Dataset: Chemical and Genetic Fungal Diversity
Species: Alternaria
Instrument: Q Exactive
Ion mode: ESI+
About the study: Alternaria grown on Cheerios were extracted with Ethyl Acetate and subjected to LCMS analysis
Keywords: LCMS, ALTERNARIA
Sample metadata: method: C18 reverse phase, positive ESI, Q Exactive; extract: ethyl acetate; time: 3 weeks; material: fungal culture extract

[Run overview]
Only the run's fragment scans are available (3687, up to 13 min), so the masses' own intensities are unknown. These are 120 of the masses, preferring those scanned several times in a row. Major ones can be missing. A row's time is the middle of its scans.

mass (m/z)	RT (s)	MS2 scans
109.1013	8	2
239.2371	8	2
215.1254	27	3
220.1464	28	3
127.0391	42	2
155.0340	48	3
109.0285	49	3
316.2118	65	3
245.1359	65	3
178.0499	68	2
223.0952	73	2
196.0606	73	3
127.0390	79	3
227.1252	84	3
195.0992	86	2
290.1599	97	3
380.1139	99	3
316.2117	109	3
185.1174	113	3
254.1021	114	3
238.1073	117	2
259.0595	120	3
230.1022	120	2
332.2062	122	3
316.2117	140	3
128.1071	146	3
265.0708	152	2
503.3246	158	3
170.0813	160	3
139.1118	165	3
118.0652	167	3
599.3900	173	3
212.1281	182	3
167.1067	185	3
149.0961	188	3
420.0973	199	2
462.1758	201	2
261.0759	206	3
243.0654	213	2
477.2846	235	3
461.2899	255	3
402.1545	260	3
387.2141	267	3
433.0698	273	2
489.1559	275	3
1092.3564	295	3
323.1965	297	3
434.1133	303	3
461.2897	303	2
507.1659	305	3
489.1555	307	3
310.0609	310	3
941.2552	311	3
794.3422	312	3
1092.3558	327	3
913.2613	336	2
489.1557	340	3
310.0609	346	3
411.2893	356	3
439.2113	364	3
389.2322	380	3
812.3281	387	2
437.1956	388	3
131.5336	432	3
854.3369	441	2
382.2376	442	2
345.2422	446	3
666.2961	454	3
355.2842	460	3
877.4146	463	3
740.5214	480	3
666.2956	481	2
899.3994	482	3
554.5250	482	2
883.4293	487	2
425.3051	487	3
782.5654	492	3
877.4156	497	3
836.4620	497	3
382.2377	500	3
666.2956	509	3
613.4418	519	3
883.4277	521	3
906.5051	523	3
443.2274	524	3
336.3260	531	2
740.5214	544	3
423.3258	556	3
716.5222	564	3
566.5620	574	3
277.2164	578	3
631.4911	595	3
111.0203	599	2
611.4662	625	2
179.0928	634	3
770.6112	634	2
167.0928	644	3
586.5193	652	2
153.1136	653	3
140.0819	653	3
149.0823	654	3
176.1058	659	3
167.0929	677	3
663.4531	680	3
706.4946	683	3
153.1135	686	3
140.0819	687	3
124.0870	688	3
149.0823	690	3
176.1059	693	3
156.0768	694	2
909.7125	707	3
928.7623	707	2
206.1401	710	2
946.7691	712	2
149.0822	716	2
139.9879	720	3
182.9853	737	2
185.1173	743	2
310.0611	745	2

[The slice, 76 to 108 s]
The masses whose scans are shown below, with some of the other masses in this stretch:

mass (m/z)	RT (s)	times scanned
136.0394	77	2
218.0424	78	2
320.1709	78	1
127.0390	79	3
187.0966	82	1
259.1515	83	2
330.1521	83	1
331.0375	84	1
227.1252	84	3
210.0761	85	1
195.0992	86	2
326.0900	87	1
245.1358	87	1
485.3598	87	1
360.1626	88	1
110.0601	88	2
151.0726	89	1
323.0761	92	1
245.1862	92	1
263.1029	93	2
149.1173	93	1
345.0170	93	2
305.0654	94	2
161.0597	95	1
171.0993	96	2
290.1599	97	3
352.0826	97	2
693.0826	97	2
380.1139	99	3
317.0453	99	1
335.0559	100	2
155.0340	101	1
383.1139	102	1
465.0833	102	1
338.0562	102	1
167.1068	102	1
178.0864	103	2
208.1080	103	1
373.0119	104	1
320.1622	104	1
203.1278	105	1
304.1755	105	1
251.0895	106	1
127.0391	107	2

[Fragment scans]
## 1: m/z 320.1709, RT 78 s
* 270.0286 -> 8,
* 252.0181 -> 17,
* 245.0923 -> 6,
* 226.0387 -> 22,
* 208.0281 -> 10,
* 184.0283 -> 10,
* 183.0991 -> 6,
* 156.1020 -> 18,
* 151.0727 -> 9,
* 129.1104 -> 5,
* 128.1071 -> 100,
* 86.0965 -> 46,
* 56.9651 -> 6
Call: Ion C14H26NO7+, likely [M+H]+ of C14H25NO7; structure open. Estimated probability 0.77.
Peak formulas, by exact mass: 156.1020: C8H14NO2+ loss of C6H12O5 | 128.1071: C7H14NO+ loss of C7H12O6 | 86.0965: C5H12N+

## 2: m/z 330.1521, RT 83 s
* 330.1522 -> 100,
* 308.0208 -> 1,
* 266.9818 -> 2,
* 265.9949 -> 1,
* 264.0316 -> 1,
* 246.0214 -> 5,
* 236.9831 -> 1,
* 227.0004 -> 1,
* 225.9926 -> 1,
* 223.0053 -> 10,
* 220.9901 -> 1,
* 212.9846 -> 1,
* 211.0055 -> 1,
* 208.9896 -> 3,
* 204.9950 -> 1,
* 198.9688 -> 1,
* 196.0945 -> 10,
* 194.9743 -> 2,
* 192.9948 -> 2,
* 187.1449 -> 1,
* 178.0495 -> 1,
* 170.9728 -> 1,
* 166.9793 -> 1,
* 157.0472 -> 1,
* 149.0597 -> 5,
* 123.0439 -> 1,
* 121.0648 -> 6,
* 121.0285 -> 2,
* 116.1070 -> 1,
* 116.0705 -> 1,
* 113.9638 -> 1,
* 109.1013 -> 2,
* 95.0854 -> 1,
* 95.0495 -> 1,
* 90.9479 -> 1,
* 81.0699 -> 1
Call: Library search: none. No formula scored well. Low-mass fragments fit 123.0439 C7H7O2+, 121.0648 C8H9O+, 116.1070 C6H14NO+, 116.0705 C5H10NO2+, 109.1013 C8H13+, 95.0854 C7H11+, 95.0495 C6H7O+, 81.0699 C6H9+.

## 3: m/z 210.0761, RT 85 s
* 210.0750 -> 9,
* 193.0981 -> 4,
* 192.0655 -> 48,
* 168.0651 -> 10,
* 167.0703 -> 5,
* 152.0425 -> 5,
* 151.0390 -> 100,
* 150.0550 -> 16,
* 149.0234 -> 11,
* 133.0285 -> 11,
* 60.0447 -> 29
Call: Ion C10H12NO4+, likely [M+H]+ of C10H11NO4; structure open. Estimated probability 0.88.
Peak formulas, by exact mass: 210.0750: precursor | 192.0655: C10H10NO3+ loss of H2O | 168.0651: C8H10NO3+ loss of C2H2O | 167.0703: C9H11O3+ loss of HNCO | 151.0390: C8H7O3+ loss of C2H5NO | 150.0550: C8H8NO2+ loss of C2H4O2 | 149.0234: C8H5O3+ loss of C2H7NO | 133.0285: C8H5O2+ loss of C2H7NO2 | 60.0447: C2H6NO+ loss of C8H6O3

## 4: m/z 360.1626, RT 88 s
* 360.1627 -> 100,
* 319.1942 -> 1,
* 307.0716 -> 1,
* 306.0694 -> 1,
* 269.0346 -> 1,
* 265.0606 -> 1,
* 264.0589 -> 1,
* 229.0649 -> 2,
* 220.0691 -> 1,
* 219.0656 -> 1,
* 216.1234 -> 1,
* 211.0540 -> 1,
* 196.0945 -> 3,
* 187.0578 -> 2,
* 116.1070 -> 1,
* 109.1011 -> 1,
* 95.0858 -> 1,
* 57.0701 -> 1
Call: Ion formula probably C14H27NNaO8+. Another ion of the same compound would help confirm this. Estimated probability 0.90.
Peak formulas, by exact mass: 360.1627: precursor | 219.0656: C12H11O4+ | 216.1234: C10H18NO4+ loss of C4H9NaO4 | 196.0945: C8H15NNaO3+ loss of C6H12O5 | 187.0578: C6H12NaO5+ loss of C8H15NO3 | 116.1070: C6H14NO+ | 109.1011: C8H13+ | 95.0858: C7H11+ | 57.0701: C4H9+

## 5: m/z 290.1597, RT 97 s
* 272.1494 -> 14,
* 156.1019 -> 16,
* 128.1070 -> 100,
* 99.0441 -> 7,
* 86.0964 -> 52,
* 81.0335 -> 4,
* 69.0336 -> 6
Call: Ion C13H24NO6+, likely [M+H]+ of C13H23NO6; structure open. Estimated probability 0.89.
Peak formulas, by exact mass: 272.1494: C13H22NO5+ loss of H2O | 156.1019: C8H14NO2+ loss of C5H10O4 | 128.1070: C7H14NO+ loss of C6H10O5 | 99.0441: C5H7O2+ loss of C8H17NO4 | 86.0964: C5H12N+ | 81.0335: C5H5O+ | 69.0336: C4H5O+

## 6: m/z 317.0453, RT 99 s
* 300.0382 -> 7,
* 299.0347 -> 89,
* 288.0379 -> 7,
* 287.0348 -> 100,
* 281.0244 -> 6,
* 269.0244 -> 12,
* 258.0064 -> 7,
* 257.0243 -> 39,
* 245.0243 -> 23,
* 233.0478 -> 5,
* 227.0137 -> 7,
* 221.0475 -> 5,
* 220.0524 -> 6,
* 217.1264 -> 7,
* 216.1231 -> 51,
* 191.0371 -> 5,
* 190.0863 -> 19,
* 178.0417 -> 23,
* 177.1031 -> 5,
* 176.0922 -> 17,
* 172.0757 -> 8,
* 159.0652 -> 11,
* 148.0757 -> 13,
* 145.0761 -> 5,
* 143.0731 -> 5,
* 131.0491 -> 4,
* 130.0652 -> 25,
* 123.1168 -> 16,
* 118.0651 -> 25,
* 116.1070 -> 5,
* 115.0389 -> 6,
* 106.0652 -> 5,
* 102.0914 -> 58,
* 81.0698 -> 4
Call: Ion C13H15Cl2N2O3+, likely [M+H]+ of C13H14Cl2N2O3; structure open. Estimated probability 0.88.
Peak formulas, by exact mass: 299.0347: C13H13Cl2N2O2+ loss of H2O | 287.0348: C12H13Cl2N2O2+ loss of CH2O | 281.0244: C13H11Cl2N2O+ loss of 2 H2O | 269.0244: C12H11Cl2N2O+ loss of CH4O2 | 257.0243: C11H11Cl2N2O+ loss of C2H4O2 | 245.0243: C10H11Cl2N2O+ loss of C3H4O2 | 233.0478: C12H10ClN2O+ | 227.0137: C10H9Cl2N2+ loss of C3H6O3 | 221.0475: C11H10ClN2O+ loss of C2H5ClO2 | 220.0524: C12H11ClNO+ loss of CH4ClNO2 | 191.0371: C10H8ClN2+ loss of C3H7ClO3 | 190.0863: C11H12NO2+ loss of C2H3Cl2NO | 178.0417: C10H9ClN+ loss of C3H6ClNO3 | 177.1031: C10H13N2O+ loss of C3H2Cl2O2 | 172.0757: C11H10NO+ loss of C2H5Cl2NO2 | 148.0757: C9H10NO+ loss of C4H5Cl2NO2 | 145.0761: C9H9N2+ loss of C4H6Cl2O3 | 131.0491: C9H7O+ loss of C4H8Cl2N2O2 | 130.0652: C9H8N+ loss of C4H7Cl2NO3 | 123.1168: C9H15+ loss of C4Cl2N2O3 | 118.0651: C8H8N+ loss of C5H7Cl2NO3 | 115.0389: C5H7O3+ | 106.0652: C7H8N+ | 102.0914: C5H12NO+ | 81.0698: C6H9+

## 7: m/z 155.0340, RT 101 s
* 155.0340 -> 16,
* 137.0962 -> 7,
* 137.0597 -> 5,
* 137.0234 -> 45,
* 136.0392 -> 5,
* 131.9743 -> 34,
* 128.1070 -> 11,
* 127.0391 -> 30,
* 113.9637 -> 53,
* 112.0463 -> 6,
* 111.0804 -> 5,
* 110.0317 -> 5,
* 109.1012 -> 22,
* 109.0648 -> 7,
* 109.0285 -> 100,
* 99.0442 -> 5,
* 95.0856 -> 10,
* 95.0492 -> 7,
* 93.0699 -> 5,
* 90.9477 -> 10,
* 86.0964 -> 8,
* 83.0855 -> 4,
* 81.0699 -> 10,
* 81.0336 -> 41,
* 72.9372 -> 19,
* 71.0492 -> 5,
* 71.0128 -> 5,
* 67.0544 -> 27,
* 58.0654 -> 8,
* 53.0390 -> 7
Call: Ion C7H7O4+, likely [M+H]+ of C7H6O4; structure open. Estimated probability 0.88.
Peak formulas, by exact mass: 155.0340: precursor | 137.0234: C7H5O3+ loss of H2O | 127.0391: C6H7O3+ loss of CO | 109.0285: C6H5O2+ loss of CH2O2 | 99.0442: C5H7O2+ loss of C2O2 | 81.0336: C5H5O+ loss of C2H2O3 | 71.0492: C4H7O+ loss of C3O3 | 71.0128: C3H3O2+ loss of C4H4O2 | 67.0544: C5H7+ loss of C2O4 | 53.0390: C4H5+ loss of C3H2O4

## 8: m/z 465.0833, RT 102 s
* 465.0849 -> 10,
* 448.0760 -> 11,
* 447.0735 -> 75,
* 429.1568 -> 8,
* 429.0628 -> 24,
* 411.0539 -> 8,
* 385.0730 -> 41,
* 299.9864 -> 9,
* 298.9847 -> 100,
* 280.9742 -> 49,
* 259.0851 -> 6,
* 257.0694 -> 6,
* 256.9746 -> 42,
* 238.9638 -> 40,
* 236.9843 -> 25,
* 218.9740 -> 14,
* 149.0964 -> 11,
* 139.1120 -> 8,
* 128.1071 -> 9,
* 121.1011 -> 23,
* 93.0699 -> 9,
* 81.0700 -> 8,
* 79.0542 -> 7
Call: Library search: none. No formula scored well. Losses from the precursor: H2O to 447.0735, 2 H2O to 429.0628. Low-mass fragments fit 149.0964 C10H13O+, 139.1120 C9H15O+, 128.1071 C7H14NO+, 121.1011 C9H13+, 93.0699 C7H9+, 81.0700 C6H9+, 79.0542 C6H7+.

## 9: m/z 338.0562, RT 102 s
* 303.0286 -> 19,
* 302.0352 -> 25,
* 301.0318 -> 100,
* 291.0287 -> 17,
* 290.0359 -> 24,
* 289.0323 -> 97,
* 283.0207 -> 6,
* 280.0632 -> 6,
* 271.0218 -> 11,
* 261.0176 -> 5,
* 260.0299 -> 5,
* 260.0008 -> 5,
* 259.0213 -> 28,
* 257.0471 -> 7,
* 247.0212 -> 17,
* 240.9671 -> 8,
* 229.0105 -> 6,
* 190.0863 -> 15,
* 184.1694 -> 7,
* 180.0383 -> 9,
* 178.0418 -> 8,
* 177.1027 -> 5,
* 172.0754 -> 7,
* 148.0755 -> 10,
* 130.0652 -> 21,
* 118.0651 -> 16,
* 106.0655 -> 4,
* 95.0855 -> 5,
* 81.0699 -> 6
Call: Reads as inorganic or metal-containing ion. This scan alone may not settle the call. Estimated probability 0.78.

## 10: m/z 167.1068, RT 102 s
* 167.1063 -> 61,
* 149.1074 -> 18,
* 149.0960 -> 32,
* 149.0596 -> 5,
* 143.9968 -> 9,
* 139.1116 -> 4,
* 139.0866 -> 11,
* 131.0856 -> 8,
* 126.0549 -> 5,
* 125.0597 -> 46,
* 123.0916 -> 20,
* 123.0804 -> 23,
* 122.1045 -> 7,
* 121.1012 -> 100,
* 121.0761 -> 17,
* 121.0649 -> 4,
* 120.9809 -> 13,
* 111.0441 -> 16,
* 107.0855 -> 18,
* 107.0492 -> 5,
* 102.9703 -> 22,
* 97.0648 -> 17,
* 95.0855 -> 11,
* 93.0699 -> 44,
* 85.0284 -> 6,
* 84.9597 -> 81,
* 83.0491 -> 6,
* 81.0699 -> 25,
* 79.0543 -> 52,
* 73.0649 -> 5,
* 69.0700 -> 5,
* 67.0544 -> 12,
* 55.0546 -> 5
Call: Ion C10H15O2+, likely [M+H]+ of C10H14O2; structure open. Estimated probability 0.76.
Candidates for C10H14O2 [M+H]+, with the chance of each: 10% Perillic acid, C=C(C)C1CC=C(C(=O)O)CC1 | 6% myrtenic acid, CC1(C)C2CC=C(C(=O)O)C1C2 | 84% not listed
Peak formulas, by exact mass: 167.1063: precursor | 149.0960: C10H13O+ loss of H2O | 139.1116: C9H15O+ loss of CO | 131.0856: C10H11+ loss of 2 H2O | 125.0597: C7H9O2+ loss of C3H6 | 123.0804: C8H11O+ loss of C2H4O | 121.1012: C9H13+ loss of CH2O2 | 121.0649: C8H9O+ loss of C2H6O | 111.0441: C6H7O2+ loss of C4H8 | 107.0855: C8H11+ loss of C2H4O2 | 107.0492: C7H7O+ loss of C3H8O | 97.0648: C6H9O+ loss of C4H6O | 95.0855: C7H11+ loss of C3H4O2 | 93.0699: C7H9+ loss of C3H6O2 | 85.0284: C4H5O2+ loss of C6H10 | 83.0491: C5H7O+ loss of C5H8O | 81.0699: C6H9+ loss of C4H6O2 | 79.0543: C6H7+ loss of C4H8O2 | 73.0649: C4H9O+ loss of C6H6O | 69.0700: C5H9+ loss of C5H6O2 | 67.0544: C5H7+ loss of C5H8O2 | 55.0546: C4H7+ loss of C6H8O2

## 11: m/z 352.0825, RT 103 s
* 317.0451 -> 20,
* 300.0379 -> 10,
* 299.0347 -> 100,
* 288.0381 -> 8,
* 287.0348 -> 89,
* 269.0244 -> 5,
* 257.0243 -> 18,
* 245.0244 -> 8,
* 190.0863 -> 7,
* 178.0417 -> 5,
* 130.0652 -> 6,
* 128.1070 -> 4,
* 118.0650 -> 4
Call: [M+NH4]+ of C13H16Cl2N2O4; best candidate, uncertain: CC(=O)Nc1ccc(C(O)C(CO)NC(=O)C(Cl)Cl)cc1. Estimated probability 0.67.
Candidates for C13H16Cl2N2O4 [M+NH4]+, with the chance of each: 67% CC(=O)Nc1ccc(C(O)C(CO)NC(=O)C(Cl)Cl)cc1 | 3% CC(=O)Nc1cccc(C(O)C(CO)NC(=O)C(Cl)Cl)c1 (in silico) | 30% not listed
Peak formulas, by exact mass: 317.0451: C13H15Cl2N2O3+ loss of H2O + NH3 | 299.0347: C13H13Cl2N2O2+ loss of 2 H2O + NH3 | 287.0348: C12H13Cl2N2O2+ | 269.0244: C12H11Cl2N2O+ | 257.0243: C11H11Cl2N2O+ | 245.0244: C10H11Cl2N2O+ loss of C3H9NO3 | 190.0863: C11H12NO2+ | 178.0417: C10H9ClN+ | 130.0652: C9H8N+ | 128.1070: C7H14NO+ | 118.0650: C8H8N+

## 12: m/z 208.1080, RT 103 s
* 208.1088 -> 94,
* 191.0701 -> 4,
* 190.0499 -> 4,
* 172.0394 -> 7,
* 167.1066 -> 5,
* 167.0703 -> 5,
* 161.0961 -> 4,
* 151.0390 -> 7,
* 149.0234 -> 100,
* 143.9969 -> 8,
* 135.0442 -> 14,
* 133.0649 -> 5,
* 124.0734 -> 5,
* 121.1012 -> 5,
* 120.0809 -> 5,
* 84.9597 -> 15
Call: Ion formula probably C10H14N3O2+. Another ion of the same compound would help confirm this.

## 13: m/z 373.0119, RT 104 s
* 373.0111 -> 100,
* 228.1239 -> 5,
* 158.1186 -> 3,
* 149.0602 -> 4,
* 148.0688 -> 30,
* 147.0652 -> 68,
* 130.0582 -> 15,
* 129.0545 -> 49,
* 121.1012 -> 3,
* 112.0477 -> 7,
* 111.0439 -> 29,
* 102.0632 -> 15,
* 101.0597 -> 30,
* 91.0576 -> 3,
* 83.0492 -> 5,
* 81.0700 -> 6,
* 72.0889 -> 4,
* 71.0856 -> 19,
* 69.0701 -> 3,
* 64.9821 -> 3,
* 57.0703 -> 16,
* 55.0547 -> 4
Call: [M+K]+ of C13H16Cl2N2O4; best candidate, uncertain: CC(=O)Nc1ccc(C(O)C(CO)NC(=O)C(Cl)Cl)cc1. Another ion of the same compound would help confirm this. Estimated probability 0.58.
Peak formulas, by exact mass: 373.0111: precursor | 149.0602: C9H9O2+ | 147.0652: C6H11O4+ | 129.0545: C6H9O3+ | 121.1012: C9H13+ | 111.0439: C6H7O2+ | 101.0597: C5H9O2+ | 83.0492: C5H7O+ | 81.0700: C6H9+ | 71.0856: C5H11+ | 69.0701: C5H9+ | 57.0703: C4H9+ | 55.0547: C4H7+

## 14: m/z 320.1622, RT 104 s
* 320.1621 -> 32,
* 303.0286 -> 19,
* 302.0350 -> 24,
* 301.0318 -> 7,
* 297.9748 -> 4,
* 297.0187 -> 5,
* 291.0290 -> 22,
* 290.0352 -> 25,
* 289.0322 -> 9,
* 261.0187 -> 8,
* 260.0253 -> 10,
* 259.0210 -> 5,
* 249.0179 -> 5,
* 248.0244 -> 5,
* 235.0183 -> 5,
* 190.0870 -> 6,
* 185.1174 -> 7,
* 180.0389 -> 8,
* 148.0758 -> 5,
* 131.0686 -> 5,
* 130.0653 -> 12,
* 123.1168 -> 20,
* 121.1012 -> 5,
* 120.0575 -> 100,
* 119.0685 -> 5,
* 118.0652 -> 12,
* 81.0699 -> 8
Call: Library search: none. No formula scored well. Low-mass fragments fit 130.0653 C9H8N+, 123.1168 C9H15+, 118.0652 C8H8N+, 81.0699 C6H9+.

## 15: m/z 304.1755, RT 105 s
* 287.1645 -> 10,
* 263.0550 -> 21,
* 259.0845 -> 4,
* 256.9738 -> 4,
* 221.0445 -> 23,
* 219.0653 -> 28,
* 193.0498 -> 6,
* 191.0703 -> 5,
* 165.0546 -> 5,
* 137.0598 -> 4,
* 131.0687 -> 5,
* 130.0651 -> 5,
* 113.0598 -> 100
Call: Tentatively C=C(C)C(=O)OCCOCCOCCOC(=O)C(=C)C or a related isomer (C14H22O6, [M+NH4]+). Estimated probability 0.52. Class: Carboxylic acids and derivatives.
Candidates for C14H22O6 [M+NH4]+, with the chance of each: 50% C=C(C)C(=O)OCCOCCOCCOC(=O)C(=C)C | 50% not listed
Peak formulas, by exact mass: 191.0703: C11H11O3+ | 165.0546: C9H9O3+ | 137.0598: C8H9O2+ | 113.0598: C6H9O2+ loss of C8H17NO4

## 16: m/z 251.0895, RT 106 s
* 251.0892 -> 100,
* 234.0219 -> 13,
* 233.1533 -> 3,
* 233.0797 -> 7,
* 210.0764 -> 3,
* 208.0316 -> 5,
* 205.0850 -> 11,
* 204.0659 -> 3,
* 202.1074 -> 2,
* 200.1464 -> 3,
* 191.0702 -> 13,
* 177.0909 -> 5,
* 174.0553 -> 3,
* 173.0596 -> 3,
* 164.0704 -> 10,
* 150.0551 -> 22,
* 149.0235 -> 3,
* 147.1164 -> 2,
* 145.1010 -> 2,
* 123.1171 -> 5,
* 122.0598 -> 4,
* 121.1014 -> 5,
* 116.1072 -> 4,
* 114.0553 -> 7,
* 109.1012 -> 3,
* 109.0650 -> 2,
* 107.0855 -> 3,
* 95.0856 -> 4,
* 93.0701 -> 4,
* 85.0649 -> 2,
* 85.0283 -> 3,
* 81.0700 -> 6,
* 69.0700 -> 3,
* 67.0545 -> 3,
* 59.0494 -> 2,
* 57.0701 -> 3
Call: Ion formula probably C11H16NaO5+. Another ion of the same compound would help confirm this.

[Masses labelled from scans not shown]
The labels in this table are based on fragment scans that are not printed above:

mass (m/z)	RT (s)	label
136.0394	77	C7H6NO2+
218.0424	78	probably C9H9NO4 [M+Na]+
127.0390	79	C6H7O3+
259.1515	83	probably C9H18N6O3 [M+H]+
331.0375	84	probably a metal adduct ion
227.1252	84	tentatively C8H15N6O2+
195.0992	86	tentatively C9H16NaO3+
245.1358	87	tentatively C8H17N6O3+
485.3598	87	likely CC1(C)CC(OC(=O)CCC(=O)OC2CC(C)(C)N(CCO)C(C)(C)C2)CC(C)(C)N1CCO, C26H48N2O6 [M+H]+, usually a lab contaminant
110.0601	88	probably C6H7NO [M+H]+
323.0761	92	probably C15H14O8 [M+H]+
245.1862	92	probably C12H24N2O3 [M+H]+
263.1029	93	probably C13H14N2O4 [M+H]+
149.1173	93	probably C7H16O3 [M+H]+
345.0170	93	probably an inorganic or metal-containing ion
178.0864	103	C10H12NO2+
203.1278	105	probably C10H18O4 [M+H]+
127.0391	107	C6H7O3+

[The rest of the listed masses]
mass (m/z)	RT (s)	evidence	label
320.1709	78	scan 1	probably C14H25NO7 [M+H]+
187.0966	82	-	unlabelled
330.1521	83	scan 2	unlabelled
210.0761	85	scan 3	probably C10H11NO4 [M+H]+
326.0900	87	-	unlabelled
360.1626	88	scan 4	tentatively C14H27NNaO8+
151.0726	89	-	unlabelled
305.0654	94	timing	probably [M+H-H2O]+ of the molecule that gives 323.0761 (C15H14O8)
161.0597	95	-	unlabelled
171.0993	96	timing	probably [M+Na]+ of the molecule that gives 149.1173 (C7H16O3)
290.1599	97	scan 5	probably C13H23NO6 [M+H]+
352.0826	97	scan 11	tentatively CC(=O)Nc1ccc(C(O)C(CO)NC(=O)C(Cl)Cl)cc1, C13H16Cl2N2O4 [M+NH4]+
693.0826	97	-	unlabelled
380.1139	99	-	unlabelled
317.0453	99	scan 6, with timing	probably [M+H-H2O]+ of the molecule that gives 352.0826 (tentatively CC(=O)Nc1ccc(C(O)C(CO)NC(=O)C(Cl)Cl)cc1)
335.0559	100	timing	probably [M+H]+ of the molecule that gives 352.0826 (tentatively CC(=O)Nc1ccc(C(O)C(CO)NC(=O)C(Cl)Cl)cc1)
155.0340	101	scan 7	probably C7H6O4 [M+H]+
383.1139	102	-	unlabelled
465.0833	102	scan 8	unlabelled
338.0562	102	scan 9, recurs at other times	probably an inorganic or metal-containing ion (perhaps background, or a peak's tail)
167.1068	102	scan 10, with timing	probably [M+H-2H2O]+ of the molecule that gives 203.1278 (C10H18O4)
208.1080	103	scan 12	tentatively C10H14N3O2+
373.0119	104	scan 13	tentatively CC(=O)Nc1ccc(C(O)C(CO)NC(=O)C(Cl)Cl)cc1, C13H16Cl2N2O4 [M+K]+
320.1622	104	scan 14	unlabelled
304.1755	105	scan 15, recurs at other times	tentatively C=C(C)C(=O)OCCOCCOCCOC(=O)C(=C)C or an isomer, C14H22O6 [M+NH4]+, usually a lab contaminant (perhaps background, or a peak's tail)
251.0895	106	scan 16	tentatively C11H16NaO5+

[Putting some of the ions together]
- At 92 s, 2 masses probably come from one molecule, C15H14O8: 323.0761 [M+H]+ and 305.0654 [M+H-H2O]+.
- At 93 s, 2 masses probably come from one molecule, C7H16O3: 149.1173 [M+H]+ and 171.0993 [M+Na]+.
- At 97 s, 3 masses probably come from one molecule, tentatively CC(=O)Nc1ccc(C(O)C(CO)NC(=O)C(Cl)Cl)cc1 (C13H16Cl2N2O4): 352.0826 [M+NH4]+, 335.0559 [M+H]+ and 317.0453 [M+H-H2O]+.
- At 105 s, 2 masses probably come from one molecule, C10H18O4: 203.1278 [M+H]+ and 167.1068 [M+H-2H2O]+.